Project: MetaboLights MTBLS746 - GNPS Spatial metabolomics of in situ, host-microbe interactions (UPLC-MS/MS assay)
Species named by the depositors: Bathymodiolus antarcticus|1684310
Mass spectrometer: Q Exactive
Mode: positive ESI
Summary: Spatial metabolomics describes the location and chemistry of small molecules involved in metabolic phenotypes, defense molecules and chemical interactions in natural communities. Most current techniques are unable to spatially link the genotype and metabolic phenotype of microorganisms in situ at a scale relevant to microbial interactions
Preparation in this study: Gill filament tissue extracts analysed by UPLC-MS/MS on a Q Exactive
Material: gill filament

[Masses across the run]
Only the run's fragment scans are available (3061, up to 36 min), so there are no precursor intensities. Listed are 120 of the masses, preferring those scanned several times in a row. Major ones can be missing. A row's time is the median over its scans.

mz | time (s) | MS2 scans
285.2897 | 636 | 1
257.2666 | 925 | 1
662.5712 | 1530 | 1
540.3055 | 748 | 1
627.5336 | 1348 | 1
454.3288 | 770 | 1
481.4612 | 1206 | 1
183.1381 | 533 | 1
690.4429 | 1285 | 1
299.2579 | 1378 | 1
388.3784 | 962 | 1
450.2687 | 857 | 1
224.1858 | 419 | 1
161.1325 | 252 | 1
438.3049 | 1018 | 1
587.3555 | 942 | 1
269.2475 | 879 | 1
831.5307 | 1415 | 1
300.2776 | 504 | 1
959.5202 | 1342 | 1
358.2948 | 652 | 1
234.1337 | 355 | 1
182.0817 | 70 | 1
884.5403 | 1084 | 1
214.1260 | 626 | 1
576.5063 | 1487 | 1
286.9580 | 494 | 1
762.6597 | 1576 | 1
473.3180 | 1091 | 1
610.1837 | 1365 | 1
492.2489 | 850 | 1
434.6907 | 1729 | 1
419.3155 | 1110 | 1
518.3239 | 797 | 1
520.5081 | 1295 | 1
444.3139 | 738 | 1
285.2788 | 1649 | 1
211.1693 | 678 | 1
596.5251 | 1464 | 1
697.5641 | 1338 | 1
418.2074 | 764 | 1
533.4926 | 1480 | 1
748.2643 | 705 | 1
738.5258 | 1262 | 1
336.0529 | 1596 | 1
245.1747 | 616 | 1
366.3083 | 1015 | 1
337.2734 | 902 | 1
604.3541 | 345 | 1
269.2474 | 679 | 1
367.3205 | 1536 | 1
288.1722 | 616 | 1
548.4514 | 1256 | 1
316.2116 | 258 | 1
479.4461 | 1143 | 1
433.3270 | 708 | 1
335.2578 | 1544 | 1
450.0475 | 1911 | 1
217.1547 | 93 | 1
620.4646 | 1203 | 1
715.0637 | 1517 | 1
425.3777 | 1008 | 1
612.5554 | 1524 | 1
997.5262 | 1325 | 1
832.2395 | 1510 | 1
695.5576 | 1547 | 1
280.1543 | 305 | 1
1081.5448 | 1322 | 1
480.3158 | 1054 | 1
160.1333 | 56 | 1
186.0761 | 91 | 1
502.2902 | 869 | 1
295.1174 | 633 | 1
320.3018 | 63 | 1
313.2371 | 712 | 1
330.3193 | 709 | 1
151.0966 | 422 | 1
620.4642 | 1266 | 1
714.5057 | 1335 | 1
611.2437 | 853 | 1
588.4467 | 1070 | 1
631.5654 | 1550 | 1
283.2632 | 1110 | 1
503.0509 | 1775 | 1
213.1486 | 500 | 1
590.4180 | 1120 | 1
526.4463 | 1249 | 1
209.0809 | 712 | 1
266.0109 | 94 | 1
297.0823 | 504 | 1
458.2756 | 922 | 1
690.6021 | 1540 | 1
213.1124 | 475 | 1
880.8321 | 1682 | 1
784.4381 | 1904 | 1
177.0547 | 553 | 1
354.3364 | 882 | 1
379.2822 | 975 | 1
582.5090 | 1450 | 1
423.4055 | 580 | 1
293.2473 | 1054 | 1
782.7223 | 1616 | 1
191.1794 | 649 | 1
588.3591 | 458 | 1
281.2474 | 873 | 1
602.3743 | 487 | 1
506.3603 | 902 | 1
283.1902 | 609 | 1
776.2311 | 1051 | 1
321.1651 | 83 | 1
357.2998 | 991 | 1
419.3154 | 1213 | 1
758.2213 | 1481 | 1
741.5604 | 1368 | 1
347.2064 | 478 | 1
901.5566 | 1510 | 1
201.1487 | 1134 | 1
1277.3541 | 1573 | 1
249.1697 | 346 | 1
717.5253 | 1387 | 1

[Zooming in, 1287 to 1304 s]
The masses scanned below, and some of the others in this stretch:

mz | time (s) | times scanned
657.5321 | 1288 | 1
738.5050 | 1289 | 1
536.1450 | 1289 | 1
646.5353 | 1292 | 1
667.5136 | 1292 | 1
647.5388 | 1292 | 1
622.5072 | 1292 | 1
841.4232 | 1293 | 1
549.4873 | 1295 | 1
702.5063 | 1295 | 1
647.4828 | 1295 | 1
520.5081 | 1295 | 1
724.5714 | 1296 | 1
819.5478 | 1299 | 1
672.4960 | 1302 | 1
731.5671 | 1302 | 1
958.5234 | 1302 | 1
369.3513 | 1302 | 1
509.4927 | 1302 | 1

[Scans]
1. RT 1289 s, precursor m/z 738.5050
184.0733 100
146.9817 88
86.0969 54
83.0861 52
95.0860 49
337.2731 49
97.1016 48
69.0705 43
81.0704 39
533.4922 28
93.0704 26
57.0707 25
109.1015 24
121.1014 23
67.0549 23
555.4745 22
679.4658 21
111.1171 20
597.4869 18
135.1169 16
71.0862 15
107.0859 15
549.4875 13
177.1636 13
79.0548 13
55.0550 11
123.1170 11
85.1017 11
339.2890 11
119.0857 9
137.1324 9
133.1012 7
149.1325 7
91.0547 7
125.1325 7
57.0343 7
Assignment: The ion is C41H73NO8P+. Class: Glycerophospholipids.
Fragment ions: 549.4875 C35H65O4+ loss of C6H8NO4P; 184.0733 C5H15NO4P+; 177.1636 C13H21+; 149.1325 C11H17+; 137.1324 C10H17+; 135.1169 C10H15+; 133.1012 C10H13+; 125.1325 C9H17+; 123.1170 C9H15+; 121.1014 C9H13+; 119.0857 C9H11+; 111.1171 C8H15+; 109.1015 C8H13+; 107.0859 C8H11+; 97.1016 C7H13+; 95.0860 C7H11+; 93.0704 C7H9+; 91.0547 C7H7+; 86.0969 C5H12N+; 85.1017 C6H13+; 83.0861 C6H11+; 81.0704 C6H9+; 79.0548 C6H7+; 71.0862 C5H11+; 69.0705 C5H9+; 67.0549 C5H7+; 57.0707 C4H9+; 57.0343 C3H5O+; 55.0550 C4H7+

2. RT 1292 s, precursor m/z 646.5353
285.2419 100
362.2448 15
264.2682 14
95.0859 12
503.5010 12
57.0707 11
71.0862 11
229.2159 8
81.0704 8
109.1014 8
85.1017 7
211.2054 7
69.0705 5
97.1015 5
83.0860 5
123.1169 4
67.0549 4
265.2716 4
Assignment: Small ions: 109.1014 C8H13+, 95.0859 C7H11+, 85.1017 C6H13+, 81.0704 C6H9+, 71.0862 C5H11+, 57.0707 C4H9+.

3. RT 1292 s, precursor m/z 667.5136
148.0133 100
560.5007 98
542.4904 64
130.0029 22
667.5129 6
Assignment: Likely formula C36H73N2O5P ([M+Na]+, ion C36H73N2NaO5P+).
Candidates for C36H73N2O5P [M+Na]+, with the chance of each: CCCCCCCCCCCCCC=CC(O)C(COP(=O)(O)CCN)NC(=O)CCCCCCCCCCCCCCC: 0.13; none of these: 0.87
Fragment ions: 667.5129 C36H73N2NaO5P+ (precursor); 542.4904 C34H65NNaO2+ loss of C2H8NO3P; 148.0133 C2H8NNaO3P+

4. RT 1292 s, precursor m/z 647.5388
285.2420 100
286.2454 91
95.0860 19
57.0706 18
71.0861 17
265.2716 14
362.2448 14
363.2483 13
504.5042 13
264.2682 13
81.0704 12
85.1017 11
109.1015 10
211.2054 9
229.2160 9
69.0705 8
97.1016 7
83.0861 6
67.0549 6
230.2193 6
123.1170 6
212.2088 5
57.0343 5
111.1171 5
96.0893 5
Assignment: Small ions: 123.1170 C9H15+, 111.1171 C8H15+, 109.1015 C8H13+, 97.1016 C7H13+, 95.0860 C7H11+, 85.1017 C6H13+, 83.0861 C6H11+, 81.0704 C6H9+, 71.0861 C5H11+, 69.0705 C5H9+, 67.0549 C5H7+, 57.0706 C4H9+, 57.0343 C3H5O+.

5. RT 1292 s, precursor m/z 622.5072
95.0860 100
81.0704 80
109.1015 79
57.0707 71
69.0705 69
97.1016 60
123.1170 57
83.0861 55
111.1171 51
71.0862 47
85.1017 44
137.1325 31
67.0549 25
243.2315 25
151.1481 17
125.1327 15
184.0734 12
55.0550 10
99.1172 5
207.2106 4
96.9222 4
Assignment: Small ions: 151.1481 C11H19+, 137.1325 C10H17+, 125.1327 C9H17+, 123.1170 C9H15+, 111.1171 C8H15+, 109.1015 C8H13+, 99.1172 C7H15+, 97.1016 C7H13+, 95.0860 C7H11+, 85.1017 C6H13+, 83.0861 C6H11+, 81.0704 C6H9+, 71.0862 C5H11+, 69.0705 C5H9+, 67.0549 C5H7+, 57.0707 C4H9+, 55.0550 C4H7+.

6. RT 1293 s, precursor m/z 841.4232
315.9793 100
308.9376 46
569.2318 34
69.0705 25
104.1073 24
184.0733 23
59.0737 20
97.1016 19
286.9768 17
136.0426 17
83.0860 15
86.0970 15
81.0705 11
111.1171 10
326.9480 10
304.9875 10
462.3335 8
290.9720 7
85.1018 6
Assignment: Small ions: 111.1171 C8H15+, 104.1073 C5H14NO+, 97.1016 C7H13+, 86.0970 C5H12N+, 85.1018 C6H13+, 83.0860 C6H11+, 81.0705 C6H9+, 69.0705 C5H9+. Commonly read as 104.1073 (choline), though other structures fit.

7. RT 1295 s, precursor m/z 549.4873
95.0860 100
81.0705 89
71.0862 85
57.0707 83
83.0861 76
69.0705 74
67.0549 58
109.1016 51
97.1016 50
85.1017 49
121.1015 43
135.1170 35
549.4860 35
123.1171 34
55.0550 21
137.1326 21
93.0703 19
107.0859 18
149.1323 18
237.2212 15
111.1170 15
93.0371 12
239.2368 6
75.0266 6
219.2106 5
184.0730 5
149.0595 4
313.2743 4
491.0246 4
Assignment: The ion is C35H65O4+. Class: Glycerolipids.
Fragment ions: 549.4860 C35H65O4+ (precursor); 313.2743 C19H37O3+; 239.2368 C16H31O+; 237.2212 C16H29O+; 219.2106 C16H27+; 149.1323 C11H17+; 149.0595 C9H9O2+; 137.1326 C10H17+; 135.1170 C10H15+; 123.1171 C9H15+; 121.1015 C9H13+; 111.1170 C8H15+; 109.1016 C8H13+; 107.0859 C8H11+; 97.1016 C7H13+; 95.0860 C7H11+; 93.0703 C7H9+; 85.1017 C6H13+; 83.0861 C6H11+; 81.0705 C6H9+; 71.0862 C5H11+; 69.0705 C5H9+; 67.0549 C5H7+; 57.0707 C4H9+; 55.0550 C4H7+

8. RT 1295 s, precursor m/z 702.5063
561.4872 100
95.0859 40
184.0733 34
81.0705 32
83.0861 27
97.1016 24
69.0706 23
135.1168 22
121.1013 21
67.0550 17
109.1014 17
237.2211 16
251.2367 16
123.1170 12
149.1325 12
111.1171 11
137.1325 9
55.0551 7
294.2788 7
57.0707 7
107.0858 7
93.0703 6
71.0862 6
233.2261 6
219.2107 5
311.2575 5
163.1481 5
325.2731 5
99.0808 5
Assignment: The ion is C38H73NO8P+.
Fragment ions: 251.2367 C17H31O+; 237.2211 C16H29O+; 233.2261 C17H29+; 219.2107 C16H27+; 184.0733 C5H15NO4P+; 163.1481 C12H19+; 149.1325 C11H17+; 137.1325 C10H17+; 135.1168 C10H15+; 123.1170 C9H15+; 121.1013 C9H13+; 111.1171 C8H15+; 109.1014 C8H13+; 107.0858 C8H11+; 99.0808 C6H11O+; 97.1016 C7H13+; 95.0859 C7H11+; 93.0703 C7H9+; 83.0861 C6H11+; 81.0705 C6H9+; 71.0862 C5H11+; 69.0706 C5H9+; 67.0550 C5H7+; 57.0707 C4H9+; 55.0551 C4H7+

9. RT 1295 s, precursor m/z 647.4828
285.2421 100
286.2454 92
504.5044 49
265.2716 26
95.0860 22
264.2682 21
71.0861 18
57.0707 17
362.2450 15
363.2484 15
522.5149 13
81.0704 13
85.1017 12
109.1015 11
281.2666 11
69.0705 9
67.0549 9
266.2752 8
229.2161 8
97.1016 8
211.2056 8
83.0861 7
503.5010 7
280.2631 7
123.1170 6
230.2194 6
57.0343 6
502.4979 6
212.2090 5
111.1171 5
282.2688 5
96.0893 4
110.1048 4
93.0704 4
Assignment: Small ions: 123.1170 C9H15+, 109.1015 C8H13+, 97.1016 C7H13+, 95.0860 C7H11+, 85.1017 C6H13+, 83.0861 C6H11+, 81.0704 C6H9+, 71.0861 C5H11+, 69.0705 C5H9+, 67.0549 C5H7+, 57.0707 C4H9+, 57.0343 C3H5O+.

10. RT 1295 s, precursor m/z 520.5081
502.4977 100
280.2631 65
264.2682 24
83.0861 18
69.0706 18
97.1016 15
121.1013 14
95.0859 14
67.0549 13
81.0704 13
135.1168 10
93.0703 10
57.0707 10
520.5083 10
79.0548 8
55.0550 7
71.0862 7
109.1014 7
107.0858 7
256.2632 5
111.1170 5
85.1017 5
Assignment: The ion is C34H66NO2+.

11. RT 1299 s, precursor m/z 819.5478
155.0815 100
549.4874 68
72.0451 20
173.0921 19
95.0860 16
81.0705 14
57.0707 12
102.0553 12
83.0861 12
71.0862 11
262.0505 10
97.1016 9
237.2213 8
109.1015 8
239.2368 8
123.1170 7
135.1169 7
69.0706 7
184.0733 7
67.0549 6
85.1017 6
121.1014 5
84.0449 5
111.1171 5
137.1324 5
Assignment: Small ions: 173.0921 C7H13N2O3+, 135.1169 C10H15+, 123.1170 C9H15+, 121.1014 C9H13+, 109.1015 C8H13+, 102.0553 C4H8NO2+, 97.1016 C7H13+, 95.0860 C7H11+, 85.1017 C6H13+, 84.0449 C4H6NO+, 83.0861 C6H11+, 81.0705 C6H9+, 72.0451 C3H6NO+, 71.0862 C5H11+, 69.0706 C5H9+, 67.0549 C5H7+.

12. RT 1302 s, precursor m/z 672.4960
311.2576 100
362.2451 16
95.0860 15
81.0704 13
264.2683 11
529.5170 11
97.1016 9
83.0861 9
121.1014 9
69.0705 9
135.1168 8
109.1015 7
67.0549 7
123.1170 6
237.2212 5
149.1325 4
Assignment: The ion is C37H71NO7P+.

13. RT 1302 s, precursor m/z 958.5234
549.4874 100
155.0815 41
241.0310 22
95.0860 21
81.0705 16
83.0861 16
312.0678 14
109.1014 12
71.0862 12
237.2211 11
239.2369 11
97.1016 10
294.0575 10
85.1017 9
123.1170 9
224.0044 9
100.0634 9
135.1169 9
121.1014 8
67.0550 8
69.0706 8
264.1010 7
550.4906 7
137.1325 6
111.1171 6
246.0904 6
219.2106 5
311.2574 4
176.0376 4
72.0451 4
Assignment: Small ions: 137.1325 C10H17+, 135.1169 C10H15+, 123.1170 C9H15+, 121.1014 C9H13+, 111.1171 C8H15+, 109.1014 C8H13+, 97.1016 C7H13+, 95.0860 C7H11+, 85.1017 C6H13+, 83.0861 C6H11+, 81.0705 C6H9+, 71.0862 C5H11+, 69.0706 C5H9+, 67.0550 C5H7+.

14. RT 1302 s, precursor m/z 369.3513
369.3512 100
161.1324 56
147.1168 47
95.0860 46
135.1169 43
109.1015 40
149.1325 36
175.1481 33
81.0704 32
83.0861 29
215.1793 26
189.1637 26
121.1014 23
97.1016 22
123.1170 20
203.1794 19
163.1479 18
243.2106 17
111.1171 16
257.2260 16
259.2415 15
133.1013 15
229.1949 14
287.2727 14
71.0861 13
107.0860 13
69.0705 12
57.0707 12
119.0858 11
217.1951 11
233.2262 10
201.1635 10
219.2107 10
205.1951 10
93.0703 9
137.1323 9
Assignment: The ion is C27H45+.
Fragment ions: 369.3512 C27H45+ (precursor); 243.2106 C18H27+ loss of C9H18; 233.2262 C17H29+ loss of C10H16; 229.1949 C17H25+ loss of C10H20; 219.2107 C16H27+ loss of C11H18; 217.1951 C16H25+ loss of C11H20; 215.1793 C16H23+ loss of C11H22; 205.1951 C15H25+ loss of C12H20; 203.1794 C15H23+ loss of C12H22; 201.1635 C15H21+ loss of C12H24; 189.1637 C14H21+ loss of C13H24; 175.1481 C13H19+ loss of C14H26; 163.1479 C12H19+; 161.1324 C12H17+; 149.1325 C11H17+; 147.1168 C11H15+; 137.1323 C10H17+; 135.1169 C10H15+; 133.1013 C10H13+; 123.1170 C9H15+; 121.1014 C9H13+; 119.0858 C9H11+; 111.1171 C8H15+; 109.1015 C8H13+; 107.0860 C8H11+; 97.1016 C7H13+; 95.0860 C7H11+; 93.0703 C7H9+; 83.0861 C6H11+; 81.0704 C6H9+; 71.0861 C5H11+; 69.0705 C5H9+; 57.0707 C4H9+

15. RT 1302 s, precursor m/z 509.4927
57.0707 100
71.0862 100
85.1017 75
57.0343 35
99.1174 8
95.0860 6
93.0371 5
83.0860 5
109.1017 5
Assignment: Best ion formula, uncertain: C33H65O3+.
Fragment ions: 109.1017 C8H13+; 99.1174 C7H15+; 95.0860 C7H11+; 85.1017 C6H13+; 83.0860 C6H11+; 71.0862 C5H11+; 57.0707 C4H9+; 57.0343 C3H5O+

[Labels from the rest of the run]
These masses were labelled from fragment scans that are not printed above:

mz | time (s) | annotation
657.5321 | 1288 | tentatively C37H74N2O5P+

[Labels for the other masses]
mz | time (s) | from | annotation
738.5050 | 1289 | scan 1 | C41H73NO8P+
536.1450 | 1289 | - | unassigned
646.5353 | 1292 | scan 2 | unassigned
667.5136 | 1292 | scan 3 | probably C36H73N2O5P [M+Na]+
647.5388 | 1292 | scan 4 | unassigned
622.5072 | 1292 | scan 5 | unassigned
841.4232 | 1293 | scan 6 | unassigned
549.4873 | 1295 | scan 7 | C35H65O4+
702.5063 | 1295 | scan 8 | C38H73NO8P+
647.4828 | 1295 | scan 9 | unassigned
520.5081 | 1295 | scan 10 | probably C34H66NO2+
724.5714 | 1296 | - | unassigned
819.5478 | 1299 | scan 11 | unassigned
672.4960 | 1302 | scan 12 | probably C37H71NO7P+
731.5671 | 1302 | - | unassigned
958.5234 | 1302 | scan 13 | unassigned
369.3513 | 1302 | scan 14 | C27H45+
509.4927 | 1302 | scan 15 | tentatively C33H65O3+